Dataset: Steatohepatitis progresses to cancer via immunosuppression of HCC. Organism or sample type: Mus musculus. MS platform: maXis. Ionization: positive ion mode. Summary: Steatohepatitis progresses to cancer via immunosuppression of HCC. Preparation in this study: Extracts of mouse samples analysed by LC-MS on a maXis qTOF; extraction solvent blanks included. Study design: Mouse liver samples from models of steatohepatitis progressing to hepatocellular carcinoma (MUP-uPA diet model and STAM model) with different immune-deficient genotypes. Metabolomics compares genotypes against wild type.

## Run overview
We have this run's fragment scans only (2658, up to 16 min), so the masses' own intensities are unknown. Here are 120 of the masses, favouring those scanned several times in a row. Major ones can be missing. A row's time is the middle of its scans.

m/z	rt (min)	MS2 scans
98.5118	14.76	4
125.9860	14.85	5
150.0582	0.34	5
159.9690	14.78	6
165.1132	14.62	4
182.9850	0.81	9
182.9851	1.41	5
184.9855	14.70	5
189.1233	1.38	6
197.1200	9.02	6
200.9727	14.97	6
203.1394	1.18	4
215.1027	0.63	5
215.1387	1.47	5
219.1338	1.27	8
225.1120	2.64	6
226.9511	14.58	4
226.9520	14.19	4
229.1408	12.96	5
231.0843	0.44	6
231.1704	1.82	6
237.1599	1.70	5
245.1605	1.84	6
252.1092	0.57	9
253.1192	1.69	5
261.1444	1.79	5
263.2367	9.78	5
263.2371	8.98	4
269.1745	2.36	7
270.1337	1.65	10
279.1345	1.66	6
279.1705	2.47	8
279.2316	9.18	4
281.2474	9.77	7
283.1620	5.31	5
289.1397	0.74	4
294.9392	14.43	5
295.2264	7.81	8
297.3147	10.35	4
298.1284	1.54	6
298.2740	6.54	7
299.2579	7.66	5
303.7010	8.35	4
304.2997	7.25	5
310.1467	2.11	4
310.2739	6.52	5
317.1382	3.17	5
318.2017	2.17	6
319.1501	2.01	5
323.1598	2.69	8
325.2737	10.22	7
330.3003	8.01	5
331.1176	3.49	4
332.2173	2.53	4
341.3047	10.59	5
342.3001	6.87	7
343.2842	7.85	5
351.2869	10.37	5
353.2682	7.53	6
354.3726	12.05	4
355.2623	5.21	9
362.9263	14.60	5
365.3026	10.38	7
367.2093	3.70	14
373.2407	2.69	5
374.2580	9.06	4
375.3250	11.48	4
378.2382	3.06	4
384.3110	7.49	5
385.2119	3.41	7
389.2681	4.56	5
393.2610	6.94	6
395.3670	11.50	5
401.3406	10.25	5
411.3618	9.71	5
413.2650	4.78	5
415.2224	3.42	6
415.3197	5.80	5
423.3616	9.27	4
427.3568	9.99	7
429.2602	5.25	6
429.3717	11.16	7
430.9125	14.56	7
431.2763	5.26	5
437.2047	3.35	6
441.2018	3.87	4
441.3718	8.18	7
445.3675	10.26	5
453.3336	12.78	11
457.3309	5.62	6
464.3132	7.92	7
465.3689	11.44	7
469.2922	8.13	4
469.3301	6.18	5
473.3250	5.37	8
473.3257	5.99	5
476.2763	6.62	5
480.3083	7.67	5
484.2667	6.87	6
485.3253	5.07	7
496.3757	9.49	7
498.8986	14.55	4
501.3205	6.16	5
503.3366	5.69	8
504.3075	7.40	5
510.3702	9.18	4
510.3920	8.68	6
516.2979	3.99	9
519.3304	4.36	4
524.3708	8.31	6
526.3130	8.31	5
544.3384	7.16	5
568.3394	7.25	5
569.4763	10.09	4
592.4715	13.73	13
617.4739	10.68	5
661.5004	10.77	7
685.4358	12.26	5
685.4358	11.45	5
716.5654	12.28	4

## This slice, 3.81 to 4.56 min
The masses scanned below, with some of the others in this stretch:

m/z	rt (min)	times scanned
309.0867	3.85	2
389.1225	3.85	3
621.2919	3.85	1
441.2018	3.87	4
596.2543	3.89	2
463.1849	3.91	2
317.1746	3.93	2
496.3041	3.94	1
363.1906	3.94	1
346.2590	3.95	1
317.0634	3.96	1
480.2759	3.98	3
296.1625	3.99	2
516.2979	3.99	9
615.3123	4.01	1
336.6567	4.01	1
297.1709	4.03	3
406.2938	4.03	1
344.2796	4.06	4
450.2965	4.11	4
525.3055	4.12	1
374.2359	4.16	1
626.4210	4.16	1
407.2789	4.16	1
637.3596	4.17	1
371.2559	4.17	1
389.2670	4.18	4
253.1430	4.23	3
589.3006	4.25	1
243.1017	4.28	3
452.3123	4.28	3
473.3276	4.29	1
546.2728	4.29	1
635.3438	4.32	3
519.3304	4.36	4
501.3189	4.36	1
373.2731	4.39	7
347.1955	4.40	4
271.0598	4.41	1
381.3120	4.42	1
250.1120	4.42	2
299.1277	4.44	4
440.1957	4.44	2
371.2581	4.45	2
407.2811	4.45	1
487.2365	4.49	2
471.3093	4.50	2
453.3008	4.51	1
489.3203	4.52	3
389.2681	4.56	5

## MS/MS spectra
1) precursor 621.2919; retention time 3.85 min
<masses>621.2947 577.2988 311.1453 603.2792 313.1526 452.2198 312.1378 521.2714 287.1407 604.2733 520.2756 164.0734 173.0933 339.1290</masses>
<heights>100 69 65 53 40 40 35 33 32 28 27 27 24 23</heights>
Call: Ion C33H41N4O8+, likely [M+H]+ of C33H40N4O8; structure open. A better scan would help confirm this. Estimated probability 0.90.
Assigned peaks:
  m/z 287.1407 C19H17N3+•
  m/z 311.1453 C11H23N2O8+
  m/z 312.1378 C22H18NO+
  m/z 313.1526 C15H23NO6+•
  m/z 339.1290 C14H19N4O6+
  m/z 603.2792 C33H39N4O7+ (loss of H2O)
  m/z 621.2947 C33H41N4O8+ (precursor)

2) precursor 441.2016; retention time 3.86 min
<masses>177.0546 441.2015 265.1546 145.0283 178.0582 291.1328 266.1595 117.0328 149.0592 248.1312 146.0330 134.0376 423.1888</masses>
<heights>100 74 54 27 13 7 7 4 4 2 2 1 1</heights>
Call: [M+H]+ of Diferuloyl putrescine (C24H28N2O6); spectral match. COc1cc(C=CC(=O)NCCCCNC(=O)C=Cc2ccc(O)c(OC)c2)ccc1O. (Phenols).
Assigned peaks:
  m/z 117.0328 C8H5O+
  m/z 145.0283 C9H5O2+
  m/z 149.0592 C9H9O2+
  m/z 177.0546 C10H9O3+ feruloyl acylium
  m/z 265.1546 C14H21N2O3+
  m/z 441.2015 C24H29N2O6+ (precursor)

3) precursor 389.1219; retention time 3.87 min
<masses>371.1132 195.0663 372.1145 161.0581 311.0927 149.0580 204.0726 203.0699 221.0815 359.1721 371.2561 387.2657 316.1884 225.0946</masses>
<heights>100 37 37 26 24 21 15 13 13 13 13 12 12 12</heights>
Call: Ion formula probably C20H21O8+.

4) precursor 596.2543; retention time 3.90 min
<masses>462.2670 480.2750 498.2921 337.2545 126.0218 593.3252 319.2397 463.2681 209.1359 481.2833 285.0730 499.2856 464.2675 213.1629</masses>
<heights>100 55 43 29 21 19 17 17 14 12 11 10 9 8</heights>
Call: The ion is C26H46NO10S2+.

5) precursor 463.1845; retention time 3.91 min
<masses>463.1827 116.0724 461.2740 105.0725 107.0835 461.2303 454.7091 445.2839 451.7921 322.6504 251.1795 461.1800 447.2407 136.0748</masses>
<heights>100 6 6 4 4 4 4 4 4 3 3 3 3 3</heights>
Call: Comes out with scan 2, and the two masses fit one molecule, C24H28N2O6, as [M+H]+ there and [M+Na]+ here. That would make the ion C24H28N2NaO6+.

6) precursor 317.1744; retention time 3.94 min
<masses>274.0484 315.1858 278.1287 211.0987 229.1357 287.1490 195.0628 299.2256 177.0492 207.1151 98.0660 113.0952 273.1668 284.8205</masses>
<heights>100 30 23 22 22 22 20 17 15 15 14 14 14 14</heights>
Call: The ion is C19H25O4+. A better scan would help confirm this.

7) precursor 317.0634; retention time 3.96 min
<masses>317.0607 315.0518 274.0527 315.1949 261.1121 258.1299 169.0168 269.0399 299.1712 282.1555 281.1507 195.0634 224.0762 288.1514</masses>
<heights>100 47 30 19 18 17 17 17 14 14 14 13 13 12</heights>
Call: No formula scored well. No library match.

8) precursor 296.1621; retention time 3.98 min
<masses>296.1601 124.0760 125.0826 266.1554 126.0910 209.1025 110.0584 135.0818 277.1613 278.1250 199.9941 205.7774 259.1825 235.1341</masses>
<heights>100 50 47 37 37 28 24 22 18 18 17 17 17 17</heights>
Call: Small ions: 124.0760 C7H10NO+. No formula scored well. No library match.

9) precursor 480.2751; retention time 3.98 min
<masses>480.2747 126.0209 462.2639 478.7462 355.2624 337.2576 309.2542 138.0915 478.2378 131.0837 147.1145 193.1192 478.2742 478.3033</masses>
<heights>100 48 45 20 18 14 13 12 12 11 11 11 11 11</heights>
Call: Losses from the precursor: H2O to 462.2639. Small ions: 138.0915 C8H12NO+. No formula scored well. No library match.

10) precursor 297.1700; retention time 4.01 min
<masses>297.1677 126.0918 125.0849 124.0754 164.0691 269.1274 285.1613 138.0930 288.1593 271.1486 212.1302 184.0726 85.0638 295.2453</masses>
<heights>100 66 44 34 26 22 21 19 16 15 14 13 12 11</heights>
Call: Small ions: 126.0918 C7H12NO+, 124.0754 C7H10NO+. No formula scored well. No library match.

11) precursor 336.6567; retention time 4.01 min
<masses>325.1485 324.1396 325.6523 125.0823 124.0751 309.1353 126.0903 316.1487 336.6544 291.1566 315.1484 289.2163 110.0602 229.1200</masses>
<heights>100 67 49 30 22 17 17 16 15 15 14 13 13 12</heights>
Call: Small ions: 125.0823 C5H9N4+, 110.0602 C6H8NO+. No formula scored well. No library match.

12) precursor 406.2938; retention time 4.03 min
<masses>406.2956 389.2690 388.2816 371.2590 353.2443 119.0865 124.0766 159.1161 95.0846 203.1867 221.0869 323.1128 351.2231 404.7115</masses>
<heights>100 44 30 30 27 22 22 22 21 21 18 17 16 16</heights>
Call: Ion formula probably C24H40NO4+.

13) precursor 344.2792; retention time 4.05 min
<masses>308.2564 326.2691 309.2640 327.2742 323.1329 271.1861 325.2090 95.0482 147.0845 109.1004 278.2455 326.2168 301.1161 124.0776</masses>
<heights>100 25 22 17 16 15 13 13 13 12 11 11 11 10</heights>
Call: The ion is C19H38NO4+.

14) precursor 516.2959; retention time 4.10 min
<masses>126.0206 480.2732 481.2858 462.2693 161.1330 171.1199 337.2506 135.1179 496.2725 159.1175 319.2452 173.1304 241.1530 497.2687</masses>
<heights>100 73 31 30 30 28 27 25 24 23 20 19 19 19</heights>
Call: The ion is C26H46NO7S+. A better scan would help confirm this.

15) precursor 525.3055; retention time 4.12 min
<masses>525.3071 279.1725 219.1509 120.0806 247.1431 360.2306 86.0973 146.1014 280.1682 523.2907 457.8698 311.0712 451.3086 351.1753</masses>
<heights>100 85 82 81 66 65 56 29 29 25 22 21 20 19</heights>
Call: Ion formula probably C29H41N4O5+. A better scan would help confirm this. Estimated probability 0.80.
Assigned peaks:
  m/z 86.0973 C5H12N+
  m/z 120.0806 C8H10N+
  m/z 247.1431 C14H19N2O2+
  m/z 279.1725 C18H21N3+•
  m/z 280.1682 C17H20N4+•
  m/z 351.1753 C26H23O+
  m/z 525.3071 C29H41N4O5+ (precursor)

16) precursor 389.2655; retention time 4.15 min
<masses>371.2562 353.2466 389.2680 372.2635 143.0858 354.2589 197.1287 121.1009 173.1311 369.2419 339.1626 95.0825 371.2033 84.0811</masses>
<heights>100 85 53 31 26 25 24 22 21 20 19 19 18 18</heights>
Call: Losses from the precursor: H2O to 371.2562. Small ions: 143.0858 C11H11+, 121.1009 C9H13+, 84.0811 C5H10N+. Often a marker: 84.0811 (lysine or pipecolate immonium); isomers are possible. No formula scored well. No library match.

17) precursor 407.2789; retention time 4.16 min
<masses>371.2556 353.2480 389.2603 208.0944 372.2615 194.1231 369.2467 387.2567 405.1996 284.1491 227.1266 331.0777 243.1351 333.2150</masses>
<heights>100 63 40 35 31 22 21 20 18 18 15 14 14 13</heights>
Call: Ion C24H39O5+, likely [M+H]+ of C24H38O5; structure open. Much of the strong signal is not assigned to this ion.

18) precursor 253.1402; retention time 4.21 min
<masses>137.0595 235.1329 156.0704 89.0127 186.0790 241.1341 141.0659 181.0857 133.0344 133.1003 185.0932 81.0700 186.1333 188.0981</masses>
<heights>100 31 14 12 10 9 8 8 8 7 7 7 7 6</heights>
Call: Small ions: 81.0700 C6H9+. No formula scored well. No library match.

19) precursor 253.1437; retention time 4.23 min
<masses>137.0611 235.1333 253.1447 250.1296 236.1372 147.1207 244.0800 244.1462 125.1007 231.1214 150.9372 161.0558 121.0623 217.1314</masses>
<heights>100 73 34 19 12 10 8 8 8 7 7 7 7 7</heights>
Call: Ion formula probably C14H21O4+. A better scan would help confirm this.

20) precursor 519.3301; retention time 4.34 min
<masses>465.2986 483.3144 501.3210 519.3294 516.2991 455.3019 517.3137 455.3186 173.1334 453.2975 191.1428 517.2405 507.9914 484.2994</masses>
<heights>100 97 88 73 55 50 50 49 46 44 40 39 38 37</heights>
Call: Ion formula probably C30H47O7+.

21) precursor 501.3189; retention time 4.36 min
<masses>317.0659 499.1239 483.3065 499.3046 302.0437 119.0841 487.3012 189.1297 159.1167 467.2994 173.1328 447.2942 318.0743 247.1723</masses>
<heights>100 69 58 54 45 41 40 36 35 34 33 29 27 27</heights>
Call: Ion formula probably C30H45O6+. A better scan would help confirm this. Much of the strong signal is not assigned to this ion.

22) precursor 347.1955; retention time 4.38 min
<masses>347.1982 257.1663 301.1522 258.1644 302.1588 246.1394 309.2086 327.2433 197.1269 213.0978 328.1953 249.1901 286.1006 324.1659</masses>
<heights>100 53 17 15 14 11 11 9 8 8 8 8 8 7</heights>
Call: Ion formula probably C19H27N2O4+. A better scan would help confirm this.

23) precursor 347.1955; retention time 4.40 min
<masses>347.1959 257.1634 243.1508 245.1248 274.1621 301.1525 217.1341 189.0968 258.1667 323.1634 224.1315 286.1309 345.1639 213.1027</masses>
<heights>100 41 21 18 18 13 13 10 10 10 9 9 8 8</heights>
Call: Ion formula probably C19H27N2O4+. A better scan would help confirm this.

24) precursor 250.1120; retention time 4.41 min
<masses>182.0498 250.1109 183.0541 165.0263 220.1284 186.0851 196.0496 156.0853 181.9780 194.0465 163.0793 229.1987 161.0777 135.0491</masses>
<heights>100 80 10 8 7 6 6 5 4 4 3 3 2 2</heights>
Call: [M+H]+ of C11H15N5S; best candidate, uncertain: N-(3-methylbut-2-enyl)-2-methylsulfanyl-7H-purin-6-amine, CSc1nc(NCC=C(C)C)c2[nH]cnc2n1. A better scan would help confirm this. Estimated probability 0.54.
Possible structures for C11H15N5S [M+H]+ (probability):
  0.54 N-(3-methylbut-2-enyl)-2-methylsulfanyl-7H-purin-6-amine, CSc1nc(NCC=C(C)C)c2[nH]cnc2n1
  0.46 something else
Assigned peaks:
  m/z 182.0498 C6H8N5S+ (loss of C5H8)
  m/z 250.1109 C11H16N5S+ (precursor)

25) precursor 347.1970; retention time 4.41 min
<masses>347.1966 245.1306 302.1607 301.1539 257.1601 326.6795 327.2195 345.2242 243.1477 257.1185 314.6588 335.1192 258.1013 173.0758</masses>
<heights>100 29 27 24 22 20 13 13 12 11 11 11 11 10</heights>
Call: Ion formula probably C19H27N2O4+. A better scan would help confirm this.

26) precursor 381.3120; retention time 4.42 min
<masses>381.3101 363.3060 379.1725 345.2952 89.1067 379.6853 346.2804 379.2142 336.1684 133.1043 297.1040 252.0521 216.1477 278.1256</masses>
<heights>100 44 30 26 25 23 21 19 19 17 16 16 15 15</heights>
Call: Ion formula probably C22H41N2O3+. A better scan would help confirm this. Much of the strong signal is not assigned to this ion.

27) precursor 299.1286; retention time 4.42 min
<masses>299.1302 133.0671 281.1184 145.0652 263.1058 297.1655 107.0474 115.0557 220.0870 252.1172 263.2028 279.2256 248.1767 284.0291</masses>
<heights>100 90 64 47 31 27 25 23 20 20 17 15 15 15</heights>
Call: Losses from the precursor: H2O to 281.1184. No formula scored well. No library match.

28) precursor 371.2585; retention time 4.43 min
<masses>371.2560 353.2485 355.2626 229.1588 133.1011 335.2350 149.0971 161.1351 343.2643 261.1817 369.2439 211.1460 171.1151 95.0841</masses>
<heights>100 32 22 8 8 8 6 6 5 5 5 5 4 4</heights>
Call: The ion is C24H35O3+.

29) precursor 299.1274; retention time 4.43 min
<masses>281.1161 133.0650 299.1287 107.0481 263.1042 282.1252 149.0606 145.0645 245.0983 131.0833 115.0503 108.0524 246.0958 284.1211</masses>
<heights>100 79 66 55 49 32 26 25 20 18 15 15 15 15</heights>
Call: [M+H]+ of C18H18O4; best candidate, uncertain: Enterolactone, O=C1OCC(Cc2cccc(O)c2)C1Cc1cccc(O)c1.

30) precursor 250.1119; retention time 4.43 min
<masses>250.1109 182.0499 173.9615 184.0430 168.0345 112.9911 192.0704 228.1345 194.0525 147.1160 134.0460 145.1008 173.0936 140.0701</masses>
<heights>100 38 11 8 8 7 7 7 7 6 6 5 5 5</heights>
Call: Ion formula probably C11H16N5S+. A better scan would help confirm this.

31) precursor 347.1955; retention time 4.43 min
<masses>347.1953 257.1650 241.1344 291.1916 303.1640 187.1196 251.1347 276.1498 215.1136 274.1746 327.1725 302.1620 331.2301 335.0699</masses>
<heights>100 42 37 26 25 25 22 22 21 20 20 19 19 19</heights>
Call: Ion formula probably C19H27N2O4+. A better scan would help confirm this.

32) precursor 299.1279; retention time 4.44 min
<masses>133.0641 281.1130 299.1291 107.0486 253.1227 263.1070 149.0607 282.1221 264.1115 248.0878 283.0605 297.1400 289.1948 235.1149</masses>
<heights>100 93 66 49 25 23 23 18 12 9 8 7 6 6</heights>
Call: [M+H]+ of C18H18O4; best candidate, uncertain: Enterolactone, O=C1OCC(Cc2cccc(O)c2)C1Cc1cccc(O)c1. Estimated probability 0.57.
Possible structures for C18H18O4 [M+H]+ (probability):
  0.57 Enterolactone, O=C1OCC(Cc2cccc(O)c2)C1Cc1cccc(O)c1
  0.43 something else
Assigned peaks:
  m/z 107.0486 C7H7O+
  m/z 133.0641 C9H9O+
  m/z 149.0607 C9H9O2+
  m/z 253.1227 C17H17O2+ (loss of CH2O2)
  m/z 263.1070 C18H15O2+ (loss of 2 H2O)
  m/z 299.1291 C18H19O4+ (precursor)

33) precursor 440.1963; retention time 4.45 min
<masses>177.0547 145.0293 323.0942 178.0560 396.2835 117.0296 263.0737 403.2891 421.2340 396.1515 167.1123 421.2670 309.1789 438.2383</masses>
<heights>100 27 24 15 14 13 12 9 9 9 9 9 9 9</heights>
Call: Ion formula probably C27H26N3O3+. Estimated probability 0.58.
Assigned peaks:
  m/z 117.0296 C3H5N2O3+
  m/z 145.0293 C9H5O2+
  m/z 177.0547 C10H9O3+
  m/z 323.0942 C22H13NO2+•

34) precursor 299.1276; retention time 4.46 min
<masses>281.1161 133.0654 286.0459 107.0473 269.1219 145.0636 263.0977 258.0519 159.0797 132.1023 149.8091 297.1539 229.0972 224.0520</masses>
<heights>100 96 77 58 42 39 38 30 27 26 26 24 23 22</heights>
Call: Small ions: 132.1023 C6H14NO2+. No formula scored well. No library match.

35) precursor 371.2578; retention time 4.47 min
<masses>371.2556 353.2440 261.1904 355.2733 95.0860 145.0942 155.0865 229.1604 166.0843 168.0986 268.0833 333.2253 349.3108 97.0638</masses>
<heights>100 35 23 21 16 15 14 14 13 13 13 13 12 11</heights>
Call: Small ions: 95.0860 C7H11+. No formula scored well. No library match.

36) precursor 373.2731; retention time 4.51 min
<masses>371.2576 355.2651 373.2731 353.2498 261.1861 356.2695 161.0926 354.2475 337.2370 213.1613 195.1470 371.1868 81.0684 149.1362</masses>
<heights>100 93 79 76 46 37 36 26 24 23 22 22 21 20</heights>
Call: The ion is C24H37O3+.

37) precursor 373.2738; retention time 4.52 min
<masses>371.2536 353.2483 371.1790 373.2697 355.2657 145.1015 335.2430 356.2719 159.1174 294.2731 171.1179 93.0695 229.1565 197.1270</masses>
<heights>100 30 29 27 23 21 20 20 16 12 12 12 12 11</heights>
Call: Ion formula probably C24H37O3+.

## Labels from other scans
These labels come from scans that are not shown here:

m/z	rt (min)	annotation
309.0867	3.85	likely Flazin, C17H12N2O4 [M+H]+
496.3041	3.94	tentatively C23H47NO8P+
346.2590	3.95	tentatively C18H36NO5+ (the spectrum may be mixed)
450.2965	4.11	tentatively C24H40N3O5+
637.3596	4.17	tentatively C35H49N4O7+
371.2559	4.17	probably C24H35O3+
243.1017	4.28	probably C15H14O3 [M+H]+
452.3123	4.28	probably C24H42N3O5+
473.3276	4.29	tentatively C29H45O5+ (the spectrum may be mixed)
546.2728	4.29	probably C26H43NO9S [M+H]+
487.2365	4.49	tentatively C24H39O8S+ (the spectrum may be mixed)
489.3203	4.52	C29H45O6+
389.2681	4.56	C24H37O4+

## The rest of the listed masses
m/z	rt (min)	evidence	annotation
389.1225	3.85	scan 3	tentatively C20H21O8+
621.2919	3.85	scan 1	probably C33H40N4O8 [M+H]+
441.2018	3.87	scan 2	putatively Diferuloyl putrescine, C24H28N2O6 [M+H]+
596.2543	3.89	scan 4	probably C26H46NO10S2+
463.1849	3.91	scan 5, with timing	probably [M+Na]+ of the molecule that gives 441.2018 (putatively Diferuloyl putrescine)
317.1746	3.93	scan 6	probably C19H25O4+
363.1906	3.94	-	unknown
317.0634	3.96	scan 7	unknown
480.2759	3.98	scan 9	unknown
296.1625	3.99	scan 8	unknown
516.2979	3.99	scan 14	probably C26H46NO7S+
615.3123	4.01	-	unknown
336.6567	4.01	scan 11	unknown
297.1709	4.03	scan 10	unknown
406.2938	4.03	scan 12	tentatively C24H40NO4+
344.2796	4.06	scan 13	probably C19H38NO4+
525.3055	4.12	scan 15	tentatively C29H41N4O5+
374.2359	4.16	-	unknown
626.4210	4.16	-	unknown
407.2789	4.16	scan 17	probably C24H38O5 [M+H]+ (the spectrum may be mixed)
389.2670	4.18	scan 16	unknown
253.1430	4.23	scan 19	tentatively C14H21O4+
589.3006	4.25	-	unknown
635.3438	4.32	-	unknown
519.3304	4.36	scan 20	tentatively C30H47O7+
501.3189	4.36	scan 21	tentatively C30H45O6+ (the spectrum may be mixed)
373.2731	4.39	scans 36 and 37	probably C24H37O3+
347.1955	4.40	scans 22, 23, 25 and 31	tentatively C19H27N2O4+
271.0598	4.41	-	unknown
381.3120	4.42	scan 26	tentatively C22H41N2O3+ (the spectrum may be mixed)
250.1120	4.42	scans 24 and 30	tentatively N-(3-methylbut-2-enyl)-2-methylsulfanyl-7H-purin-6-amine, C11H15N5S [M+H]+
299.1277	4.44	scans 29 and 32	tentatively Enterolactone, C18H18O4 [M+H]+
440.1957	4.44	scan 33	tentatively C27H26N3O3+
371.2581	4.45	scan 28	probably C24H35O3+
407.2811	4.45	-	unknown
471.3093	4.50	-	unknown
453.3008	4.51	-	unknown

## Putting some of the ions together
- At 3.87 min, 2 masses probably come from one molecule, putatively Diferuloyl putrescine (C24H28N2O6): 441.2018 [M+H]+ and 463.1849 [M+Na]+.